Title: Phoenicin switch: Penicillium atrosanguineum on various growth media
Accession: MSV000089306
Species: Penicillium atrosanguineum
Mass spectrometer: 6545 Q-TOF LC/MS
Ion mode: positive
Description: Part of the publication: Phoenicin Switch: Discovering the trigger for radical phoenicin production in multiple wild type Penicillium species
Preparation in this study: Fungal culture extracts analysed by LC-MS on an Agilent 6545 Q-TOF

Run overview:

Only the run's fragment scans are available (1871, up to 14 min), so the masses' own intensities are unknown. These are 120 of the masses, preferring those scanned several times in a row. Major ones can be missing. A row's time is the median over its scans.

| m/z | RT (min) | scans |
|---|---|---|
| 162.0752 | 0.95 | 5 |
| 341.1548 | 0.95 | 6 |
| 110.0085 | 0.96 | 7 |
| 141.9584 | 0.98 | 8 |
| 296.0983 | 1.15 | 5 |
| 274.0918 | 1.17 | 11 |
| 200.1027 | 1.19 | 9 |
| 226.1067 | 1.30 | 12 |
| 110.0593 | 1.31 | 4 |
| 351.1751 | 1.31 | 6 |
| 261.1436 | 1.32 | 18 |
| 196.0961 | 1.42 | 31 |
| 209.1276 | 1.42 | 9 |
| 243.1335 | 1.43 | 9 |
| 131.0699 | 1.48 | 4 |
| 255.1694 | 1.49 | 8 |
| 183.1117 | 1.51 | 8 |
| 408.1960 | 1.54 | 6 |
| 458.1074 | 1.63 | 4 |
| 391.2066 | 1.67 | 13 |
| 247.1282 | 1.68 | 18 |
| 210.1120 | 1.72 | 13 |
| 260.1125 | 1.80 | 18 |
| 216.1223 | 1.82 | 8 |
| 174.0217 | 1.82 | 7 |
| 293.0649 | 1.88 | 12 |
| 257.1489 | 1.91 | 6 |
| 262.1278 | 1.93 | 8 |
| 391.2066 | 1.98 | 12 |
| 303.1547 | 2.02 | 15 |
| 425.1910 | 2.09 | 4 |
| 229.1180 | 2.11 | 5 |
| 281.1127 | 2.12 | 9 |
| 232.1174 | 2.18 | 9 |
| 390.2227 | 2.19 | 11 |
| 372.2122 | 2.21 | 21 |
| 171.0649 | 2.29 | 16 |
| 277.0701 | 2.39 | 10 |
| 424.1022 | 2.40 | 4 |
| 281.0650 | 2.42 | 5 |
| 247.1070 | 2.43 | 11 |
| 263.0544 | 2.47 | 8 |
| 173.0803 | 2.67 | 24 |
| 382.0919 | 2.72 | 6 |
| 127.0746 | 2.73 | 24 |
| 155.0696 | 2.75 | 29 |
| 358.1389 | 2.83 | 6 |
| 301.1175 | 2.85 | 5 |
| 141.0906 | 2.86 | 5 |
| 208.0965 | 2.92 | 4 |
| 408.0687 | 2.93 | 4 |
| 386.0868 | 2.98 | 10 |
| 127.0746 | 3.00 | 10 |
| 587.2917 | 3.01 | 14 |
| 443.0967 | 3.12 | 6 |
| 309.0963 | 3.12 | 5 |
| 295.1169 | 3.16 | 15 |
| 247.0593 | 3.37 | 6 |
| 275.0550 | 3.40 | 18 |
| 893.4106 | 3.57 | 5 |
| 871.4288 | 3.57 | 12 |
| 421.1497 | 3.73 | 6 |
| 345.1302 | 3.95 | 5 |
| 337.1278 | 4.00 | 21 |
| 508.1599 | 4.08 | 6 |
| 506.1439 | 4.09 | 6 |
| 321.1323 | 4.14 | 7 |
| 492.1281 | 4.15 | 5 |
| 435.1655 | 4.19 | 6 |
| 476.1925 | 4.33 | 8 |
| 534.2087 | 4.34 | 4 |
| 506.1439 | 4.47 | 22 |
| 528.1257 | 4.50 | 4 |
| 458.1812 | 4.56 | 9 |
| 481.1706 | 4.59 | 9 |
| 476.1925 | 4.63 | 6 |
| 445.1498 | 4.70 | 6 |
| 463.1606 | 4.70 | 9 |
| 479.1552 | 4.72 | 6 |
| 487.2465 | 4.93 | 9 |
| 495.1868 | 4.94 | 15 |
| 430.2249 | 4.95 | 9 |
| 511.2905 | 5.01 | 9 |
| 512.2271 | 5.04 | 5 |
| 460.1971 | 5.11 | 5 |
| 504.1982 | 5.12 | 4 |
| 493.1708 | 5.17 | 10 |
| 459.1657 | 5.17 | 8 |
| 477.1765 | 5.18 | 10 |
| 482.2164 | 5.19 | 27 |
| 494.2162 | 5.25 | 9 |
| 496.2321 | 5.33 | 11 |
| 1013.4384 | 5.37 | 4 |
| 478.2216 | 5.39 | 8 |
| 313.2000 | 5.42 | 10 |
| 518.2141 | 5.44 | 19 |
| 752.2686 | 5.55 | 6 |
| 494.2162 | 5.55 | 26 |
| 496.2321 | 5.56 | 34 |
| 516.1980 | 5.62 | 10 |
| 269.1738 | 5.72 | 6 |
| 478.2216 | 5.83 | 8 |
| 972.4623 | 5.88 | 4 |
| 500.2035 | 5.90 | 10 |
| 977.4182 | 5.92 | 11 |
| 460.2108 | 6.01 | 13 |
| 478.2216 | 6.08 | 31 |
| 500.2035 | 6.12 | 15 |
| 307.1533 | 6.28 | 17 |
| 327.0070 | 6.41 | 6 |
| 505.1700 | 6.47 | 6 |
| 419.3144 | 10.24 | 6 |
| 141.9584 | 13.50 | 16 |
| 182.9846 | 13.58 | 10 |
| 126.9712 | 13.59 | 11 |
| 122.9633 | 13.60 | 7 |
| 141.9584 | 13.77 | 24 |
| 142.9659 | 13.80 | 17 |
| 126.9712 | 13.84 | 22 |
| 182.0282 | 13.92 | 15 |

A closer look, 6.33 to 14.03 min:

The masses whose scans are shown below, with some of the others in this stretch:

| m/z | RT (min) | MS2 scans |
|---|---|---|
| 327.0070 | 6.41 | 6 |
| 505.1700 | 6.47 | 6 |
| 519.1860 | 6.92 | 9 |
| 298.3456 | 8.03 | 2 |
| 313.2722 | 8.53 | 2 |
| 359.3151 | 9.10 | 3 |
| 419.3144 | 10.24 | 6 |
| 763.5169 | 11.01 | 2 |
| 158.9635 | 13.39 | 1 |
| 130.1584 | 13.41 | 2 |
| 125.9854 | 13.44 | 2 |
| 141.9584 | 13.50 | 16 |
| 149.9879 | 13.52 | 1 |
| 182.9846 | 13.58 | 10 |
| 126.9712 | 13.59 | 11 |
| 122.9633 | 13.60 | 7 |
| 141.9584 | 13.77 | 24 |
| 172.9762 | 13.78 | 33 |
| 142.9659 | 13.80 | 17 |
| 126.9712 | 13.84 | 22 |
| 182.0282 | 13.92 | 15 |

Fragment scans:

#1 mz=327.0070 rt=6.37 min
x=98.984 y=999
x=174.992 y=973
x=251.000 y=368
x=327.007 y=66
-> Tentative composition C9H19Cl3O4P+.
Candidates for C9H18Cl3O4P [M+H]+, with the chance of each: Tris(2-chloropropyl) phosphate, CC(Cl)COP(=O)(OCC(C)Cl)OCC(C)Cl 0.39; Tris(1-chloro-2-propyl)phosphate, CC(CCl)OP(=O)(OC(C)CCl)OC(C)CCl 0.17; bis(1-chloropropan-2-yl) 2-chloropropyl phosphate, CC(Cl)COP(=O)(OC(C)CCl)OC(C)CCl 0.06; 1-chloropropan-2-yl bis(2-chloropropyl) phosphate, CC(Cl)COP(=O)(OCC(C)Cl)OC(C)CCl 0.04; Tris(3-chloropropyl) phosphate, O=P(OCCCCl)(OCCCCl)OCCCCl 0.04; not listed 0.30

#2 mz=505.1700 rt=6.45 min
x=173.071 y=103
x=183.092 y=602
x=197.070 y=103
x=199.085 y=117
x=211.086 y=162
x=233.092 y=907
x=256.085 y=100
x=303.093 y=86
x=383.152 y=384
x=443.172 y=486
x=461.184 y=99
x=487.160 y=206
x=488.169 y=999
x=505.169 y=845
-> Ion C26H25N4O7+, likely [M+H]+ of C26H24N4O7; structure open.
Fragment ions: 173.071 C10H9N2O+; 183.092 C12H11N2+; 197.070 C12H9N2O+; 199.085 C12H11N2O+; 211.086 C13H11N2O+; 233.092 C12H13N2O3+; 256.085 C17H10N3+; 303.093 C10H15N4O7+; 443.172 C25H23N4O4+ (CH2O3 lost); 461.184 C25H25N4O5+ (CO2 lost); 487.160 C26H23N4O6+ (H2O lost); 488.169 C26H24N4O6+•; 505.169 C26H25N4O7+ (precursor)
Candidates for C26H24N4O7 [M+H]+, with the chance of each: Tryptoquialanine B, CC(=O)OC(C)c1nc2ccccc2c(=O)n1C1CC2(OC1=O)c1ccccc1N1C(=O)C(C)N(O)C12 0.18; not listed 0.82

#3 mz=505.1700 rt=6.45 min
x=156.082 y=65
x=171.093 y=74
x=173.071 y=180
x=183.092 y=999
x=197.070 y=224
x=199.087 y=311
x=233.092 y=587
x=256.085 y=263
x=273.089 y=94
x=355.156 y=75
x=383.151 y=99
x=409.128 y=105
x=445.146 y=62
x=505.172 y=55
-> Ion C26H25N4O7+, likely [M+H]+ of C26H24N4O7; structure open.
Fragment ions: 173.071 C10H9N2O+; 183.092 C12H11N2+; 197.070 C12H9N2O+; 199.087 C12H11N2O+; 233.092 C12H13N2O3+; 256.085 C17H10N3+; 505.172 C26H25N4O7+ (precursor)
Candidates for C26H24N4O7 [M+H]+, with the chance of each: Tryptoquialanine B, CC(=O)OC(C)c1nc2ccccc2c(=O)n1C1CC2(OC1=O)c1ccccc1N1C(=O)C(C)N(O)C12 0.15; CC(=O)ON1C(C)C(=O)N2c3ccccc3C3(CC(n4c(C(C)O)nc5ccccc5c4=O)C(=O)O3)C21 (in silico) 0.04; not listed 0.81

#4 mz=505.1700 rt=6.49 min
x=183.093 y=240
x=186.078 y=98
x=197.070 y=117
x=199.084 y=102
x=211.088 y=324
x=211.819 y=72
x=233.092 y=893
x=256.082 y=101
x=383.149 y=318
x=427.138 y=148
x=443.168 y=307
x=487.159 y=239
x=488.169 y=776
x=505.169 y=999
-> Ion C26H25N4O7+, likely [M+H]+ of C26H24N4O7; structure open. Class: Carboxylic acids and derivatives.
Fragment ions: 186.078 C11H10N2O+•; 197.070 C12H9N2O+; 199.084 C9H13NO4+•; 233.092 C12H13N2O3+; 256.082 C11H14NO6+; 427.138 C24H19N4O4+ (C2H6O3 lost); 443.168 C25H23N4O4+ (CH2O3 lost); 487.159 C26H23N4O6+ (H2O lost); 488.169 C26H24N4O6+•; 505.169 C26H25N4O7+ (precursor)
Candidates for C26H24N4O7 [M+H]+, with the chance of each: Tryptoquialanine B, CC(=O)OC(C)c1nc2ccccc2c(=O)n1C1CC2(OC1=O)c1ccccc1N1C(=O)C(C)N(O)C12 0.17; not listed 0.83

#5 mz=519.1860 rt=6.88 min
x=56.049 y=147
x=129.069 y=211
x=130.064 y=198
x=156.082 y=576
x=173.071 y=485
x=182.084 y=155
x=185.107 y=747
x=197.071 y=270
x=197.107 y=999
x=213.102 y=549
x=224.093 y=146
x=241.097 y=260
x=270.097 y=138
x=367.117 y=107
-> Likely calcium adduct ion: CaC17H39N2O11S+.

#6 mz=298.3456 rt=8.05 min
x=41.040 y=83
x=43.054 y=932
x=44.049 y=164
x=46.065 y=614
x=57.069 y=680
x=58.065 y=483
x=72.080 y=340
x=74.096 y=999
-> The ion is C20H44N+.
Fragment ions: 41.040 C3H5+; 43.054 C3H7+; 44.049 C2H6N+; 46.065 C2H8N+; 57.069 C4H9+; 58.065 C3H8N+; 72.080 C4H10N+; 74.096 C4H12N+

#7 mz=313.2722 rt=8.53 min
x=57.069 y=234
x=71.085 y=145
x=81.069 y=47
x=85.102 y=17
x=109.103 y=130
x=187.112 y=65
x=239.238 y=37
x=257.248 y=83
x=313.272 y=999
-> [M+H-H2O]+ of MG 16:0, C19H38O4.
Fragment ions: 57.069 C4H9+; 71.085 C5H11+; 81.069 C6H9+; 257.248 C16H33O2+ (C3H4O lost); 313.272 C19H37O3+ (precursor)

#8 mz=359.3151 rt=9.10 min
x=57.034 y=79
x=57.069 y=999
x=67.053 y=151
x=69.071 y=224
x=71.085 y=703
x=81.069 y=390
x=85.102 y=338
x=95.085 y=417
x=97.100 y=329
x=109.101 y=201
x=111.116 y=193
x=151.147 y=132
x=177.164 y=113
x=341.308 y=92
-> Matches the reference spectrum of MG 18:0: C21H42O4, ion [M+H]+.
Fragment ions: 57.034 C3H5O+; 57.069 C4H9+; 67.053 C5H7+; 69.071 C5H9+; 71.085 C5H11+; 81.069 C6H9+; 85.102 C6H13+; 95.085 C7H11+; 97.100 C7H13+; 109.101 C8H13+; 111.116 C8H15+

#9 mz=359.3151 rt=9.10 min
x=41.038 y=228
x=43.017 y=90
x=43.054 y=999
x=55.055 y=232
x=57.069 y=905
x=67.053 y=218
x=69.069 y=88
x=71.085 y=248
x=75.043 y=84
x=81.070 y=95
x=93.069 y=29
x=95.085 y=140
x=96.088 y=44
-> Ion C21H43O4+, likely [M+H]+ of C21H42O4; structure open.
Fragment ions: 41.038 C3H5+; 43.017 C2H3O+; 43.054 C3H7+; 55.055 C4H7+; 57.069 C4H9+; 67.053 C5H7+; 71.085 C5H11+; 75.043 C3H7O2+; 81.070 C6H9+; 95.085 C7H11+

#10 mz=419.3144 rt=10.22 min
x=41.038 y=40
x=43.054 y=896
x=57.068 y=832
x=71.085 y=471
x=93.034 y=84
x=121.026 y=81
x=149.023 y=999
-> Ion C26H43O4+, likely [M+H]+ of C26H42O4; structure open. Class: Benzene and substituted derivatives.
Fragment ions: 41.038 C3H5+; 43.054 C3H7+; 71.085 C5H11+; 93.034 C6H5O+; 149.023 C8H5O3+

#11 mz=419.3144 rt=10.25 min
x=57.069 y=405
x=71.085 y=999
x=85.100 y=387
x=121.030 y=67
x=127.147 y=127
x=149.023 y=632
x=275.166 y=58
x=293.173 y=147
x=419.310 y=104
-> Ion C26H43O4+, likely [M+H]+ of C26H42O4; structure open. Class: Benzene and substituted derivatives.
Fragment ions: 57.069 C4H9+; 71.085 C5H11+; 85.100 C6H13+; 127.147 C9H19+; 149.023 C8H5O3+; 293.173 C17H25O4+; 419.310 C26H43O4+ (precursor)

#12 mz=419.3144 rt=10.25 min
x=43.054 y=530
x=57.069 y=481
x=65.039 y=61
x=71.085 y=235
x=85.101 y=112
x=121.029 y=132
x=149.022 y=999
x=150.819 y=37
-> Ion C26H43O4+, likely [M+H]+ of C26H42O4; structure open.
Fragment ions: 43.054 C3H7+; 57.069 C4H9+; 65.039 C5H5+; 71.085 C5H11+; 85.101 C6H13+; 121.029 C7H5O2+; 149.022 C8H5O3+

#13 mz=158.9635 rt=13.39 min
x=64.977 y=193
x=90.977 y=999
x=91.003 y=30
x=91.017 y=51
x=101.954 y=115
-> Reads as salt cluster ion. This scan alone may not settle the call.

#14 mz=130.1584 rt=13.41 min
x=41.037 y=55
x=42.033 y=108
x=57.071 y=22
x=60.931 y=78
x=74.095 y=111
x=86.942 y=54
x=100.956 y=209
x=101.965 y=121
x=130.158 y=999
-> The ion is C8H20N+.

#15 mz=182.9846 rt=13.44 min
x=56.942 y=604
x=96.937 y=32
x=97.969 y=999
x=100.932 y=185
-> Likely iron adduct ion: FeC5H7N2O2+.

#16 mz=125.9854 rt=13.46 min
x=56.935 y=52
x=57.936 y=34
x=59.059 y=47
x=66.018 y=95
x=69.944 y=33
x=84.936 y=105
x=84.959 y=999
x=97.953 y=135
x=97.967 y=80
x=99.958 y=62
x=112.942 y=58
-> Reads as inorganic or metal-containing ion.

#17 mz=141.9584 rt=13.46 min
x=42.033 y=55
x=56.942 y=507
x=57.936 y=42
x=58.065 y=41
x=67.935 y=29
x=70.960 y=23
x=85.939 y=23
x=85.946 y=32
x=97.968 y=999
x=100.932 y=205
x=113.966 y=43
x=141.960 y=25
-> Reads as inorganic or metal-containing ion.

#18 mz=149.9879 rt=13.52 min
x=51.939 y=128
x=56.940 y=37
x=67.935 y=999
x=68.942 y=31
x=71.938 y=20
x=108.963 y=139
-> Reads as inorganic or metal-containing ion.

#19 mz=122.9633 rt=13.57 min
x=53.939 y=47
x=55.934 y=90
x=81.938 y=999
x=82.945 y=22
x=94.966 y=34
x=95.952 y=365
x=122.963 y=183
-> Reads as inorganic or metal-containing ion. This scan alone may not settle the call.

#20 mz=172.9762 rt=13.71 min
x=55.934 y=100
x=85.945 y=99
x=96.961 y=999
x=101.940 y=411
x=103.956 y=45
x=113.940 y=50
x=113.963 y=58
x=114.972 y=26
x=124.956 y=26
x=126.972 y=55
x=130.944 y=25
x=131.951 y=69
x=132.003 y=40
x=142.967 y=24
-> Reads as inorganic or metal-containing ion.

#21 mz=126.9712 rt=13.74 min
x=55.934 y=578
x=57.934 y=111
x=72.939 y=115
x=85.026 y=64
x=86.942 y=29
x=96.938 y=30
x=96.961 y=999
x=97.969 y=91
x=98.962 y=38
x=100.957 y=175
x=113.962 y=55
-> Reads as inorganic or metal-containing ion.

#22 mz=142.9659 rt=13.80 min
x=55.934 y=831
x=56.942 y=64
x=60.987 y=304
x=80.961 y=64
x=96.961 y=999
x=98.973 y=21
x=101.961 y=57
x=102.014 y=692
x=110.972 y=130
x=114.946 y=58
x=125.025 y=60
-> [M+H]+ of C3H4Cl2O2; a weak lead is Dalapon, CC(Cl)(Cl)C(=O)O or something close to it. Some main peaks are unassigned, so the spectrum may be mixed.

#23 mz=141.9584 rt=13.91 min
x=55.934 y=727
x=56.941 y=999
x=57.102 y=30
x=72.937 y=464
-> Reads as inorganic or metal-containing ion.

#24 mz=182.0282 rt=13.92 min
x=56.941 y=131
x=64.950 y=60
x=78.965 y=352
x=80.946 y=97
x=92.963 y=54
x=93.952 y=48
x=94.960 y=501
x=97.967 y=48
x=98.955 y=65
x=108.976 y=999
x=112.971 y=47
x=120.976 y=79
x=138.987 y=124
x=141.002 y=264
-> Reads as inorganic or metal-containing ion.

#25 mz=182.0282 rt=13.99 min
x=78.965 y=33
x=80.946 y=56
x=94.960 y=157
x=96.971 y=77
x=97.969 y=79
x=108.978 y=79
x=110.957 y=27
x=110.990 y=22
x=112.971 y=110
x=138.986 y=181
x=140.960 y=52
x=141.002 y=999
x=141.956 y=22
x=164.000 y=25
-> Reads as inorganic or metal-containing ion.

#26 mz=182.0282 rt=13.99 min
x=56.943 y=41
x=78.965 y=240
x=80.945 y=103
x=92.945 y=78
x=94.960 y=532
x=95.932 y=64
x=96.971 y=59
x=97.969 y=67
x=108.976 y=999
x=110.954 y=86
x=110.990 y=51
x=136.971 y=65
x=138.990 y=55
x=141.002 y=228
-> Reads as inorganic or metal-containing ion.

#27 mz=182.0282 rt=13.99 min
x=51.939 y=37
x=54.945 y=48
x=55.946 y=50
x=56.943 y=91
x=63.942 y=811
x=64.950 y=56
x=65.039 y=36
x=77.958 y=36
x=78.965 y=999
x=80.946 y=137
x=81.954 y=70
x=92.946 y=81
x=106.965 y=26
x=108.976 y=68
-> Reads as inorganic or metal-containing ion.

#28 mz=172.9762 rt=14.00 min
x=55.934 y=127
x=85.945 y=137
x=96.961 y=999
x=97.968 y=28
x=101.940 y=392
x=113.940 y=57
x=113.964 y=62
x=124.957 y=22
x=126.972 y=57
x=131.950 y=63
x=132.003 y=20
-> Reads as inorganic or metal-containing ion.

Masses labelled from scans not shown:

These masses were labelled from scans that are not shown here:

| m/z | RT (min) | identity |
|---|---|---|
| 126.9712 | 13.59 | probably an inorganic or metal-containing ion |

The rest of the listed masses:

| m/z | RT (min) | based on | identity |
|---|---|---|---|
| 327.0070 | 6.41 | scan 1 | tentatively C9H19Cl3O4P+ |
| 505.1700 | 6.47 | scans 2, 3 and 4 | probably C26H24N4O7 [M+H]+ |
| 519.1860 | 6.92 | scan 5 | probably a calcium adduct ion |
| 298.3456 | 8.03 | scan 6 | C20H44N+ |
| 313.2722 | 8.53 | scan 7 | MG 16:0, C19H38O4 [M+H-H2O]+ |
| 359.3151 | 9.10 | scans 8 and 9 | putatively MG 18:0, C21H42O4 [M+H]+ |
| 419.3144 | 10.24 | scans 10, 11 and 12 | probably C26H42O4 [M+H]+ |
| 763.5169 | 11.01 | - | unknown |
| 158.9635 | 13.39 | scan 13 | probably a salt cluster ion |
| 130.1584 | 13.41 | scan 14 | probably C8H20N+ |
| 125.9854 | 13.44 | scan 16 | probably an inorganic or metal-containing ion |
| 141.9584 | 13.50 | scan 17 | probably an inorganic or metal-containing ion |
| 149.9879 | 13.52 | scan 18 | probably an inorganic or metal-containing ion |
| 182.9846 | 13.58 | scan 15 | probably an iron adduct ion |
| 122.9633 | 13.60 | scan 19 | probably an inorganic or metal-containing ion |
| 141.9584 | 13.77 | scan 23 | probably an inorganic or metal-containing ion |
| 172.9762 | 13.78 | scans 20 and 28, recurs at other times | probably an inorganic or metal-containing ion (perhaps background, or a peak's tail) |
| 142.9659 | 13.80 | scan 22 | tentatively Dalapon or an isomer, C3H4Cl2O2 [M+H]+ (the spectrum may be mixed) |
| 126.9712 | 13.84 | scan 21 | probably an inorganic or metal-containing ion |
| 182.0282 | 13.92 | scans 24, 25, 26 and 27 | probably an inorganic or metal-containing ion |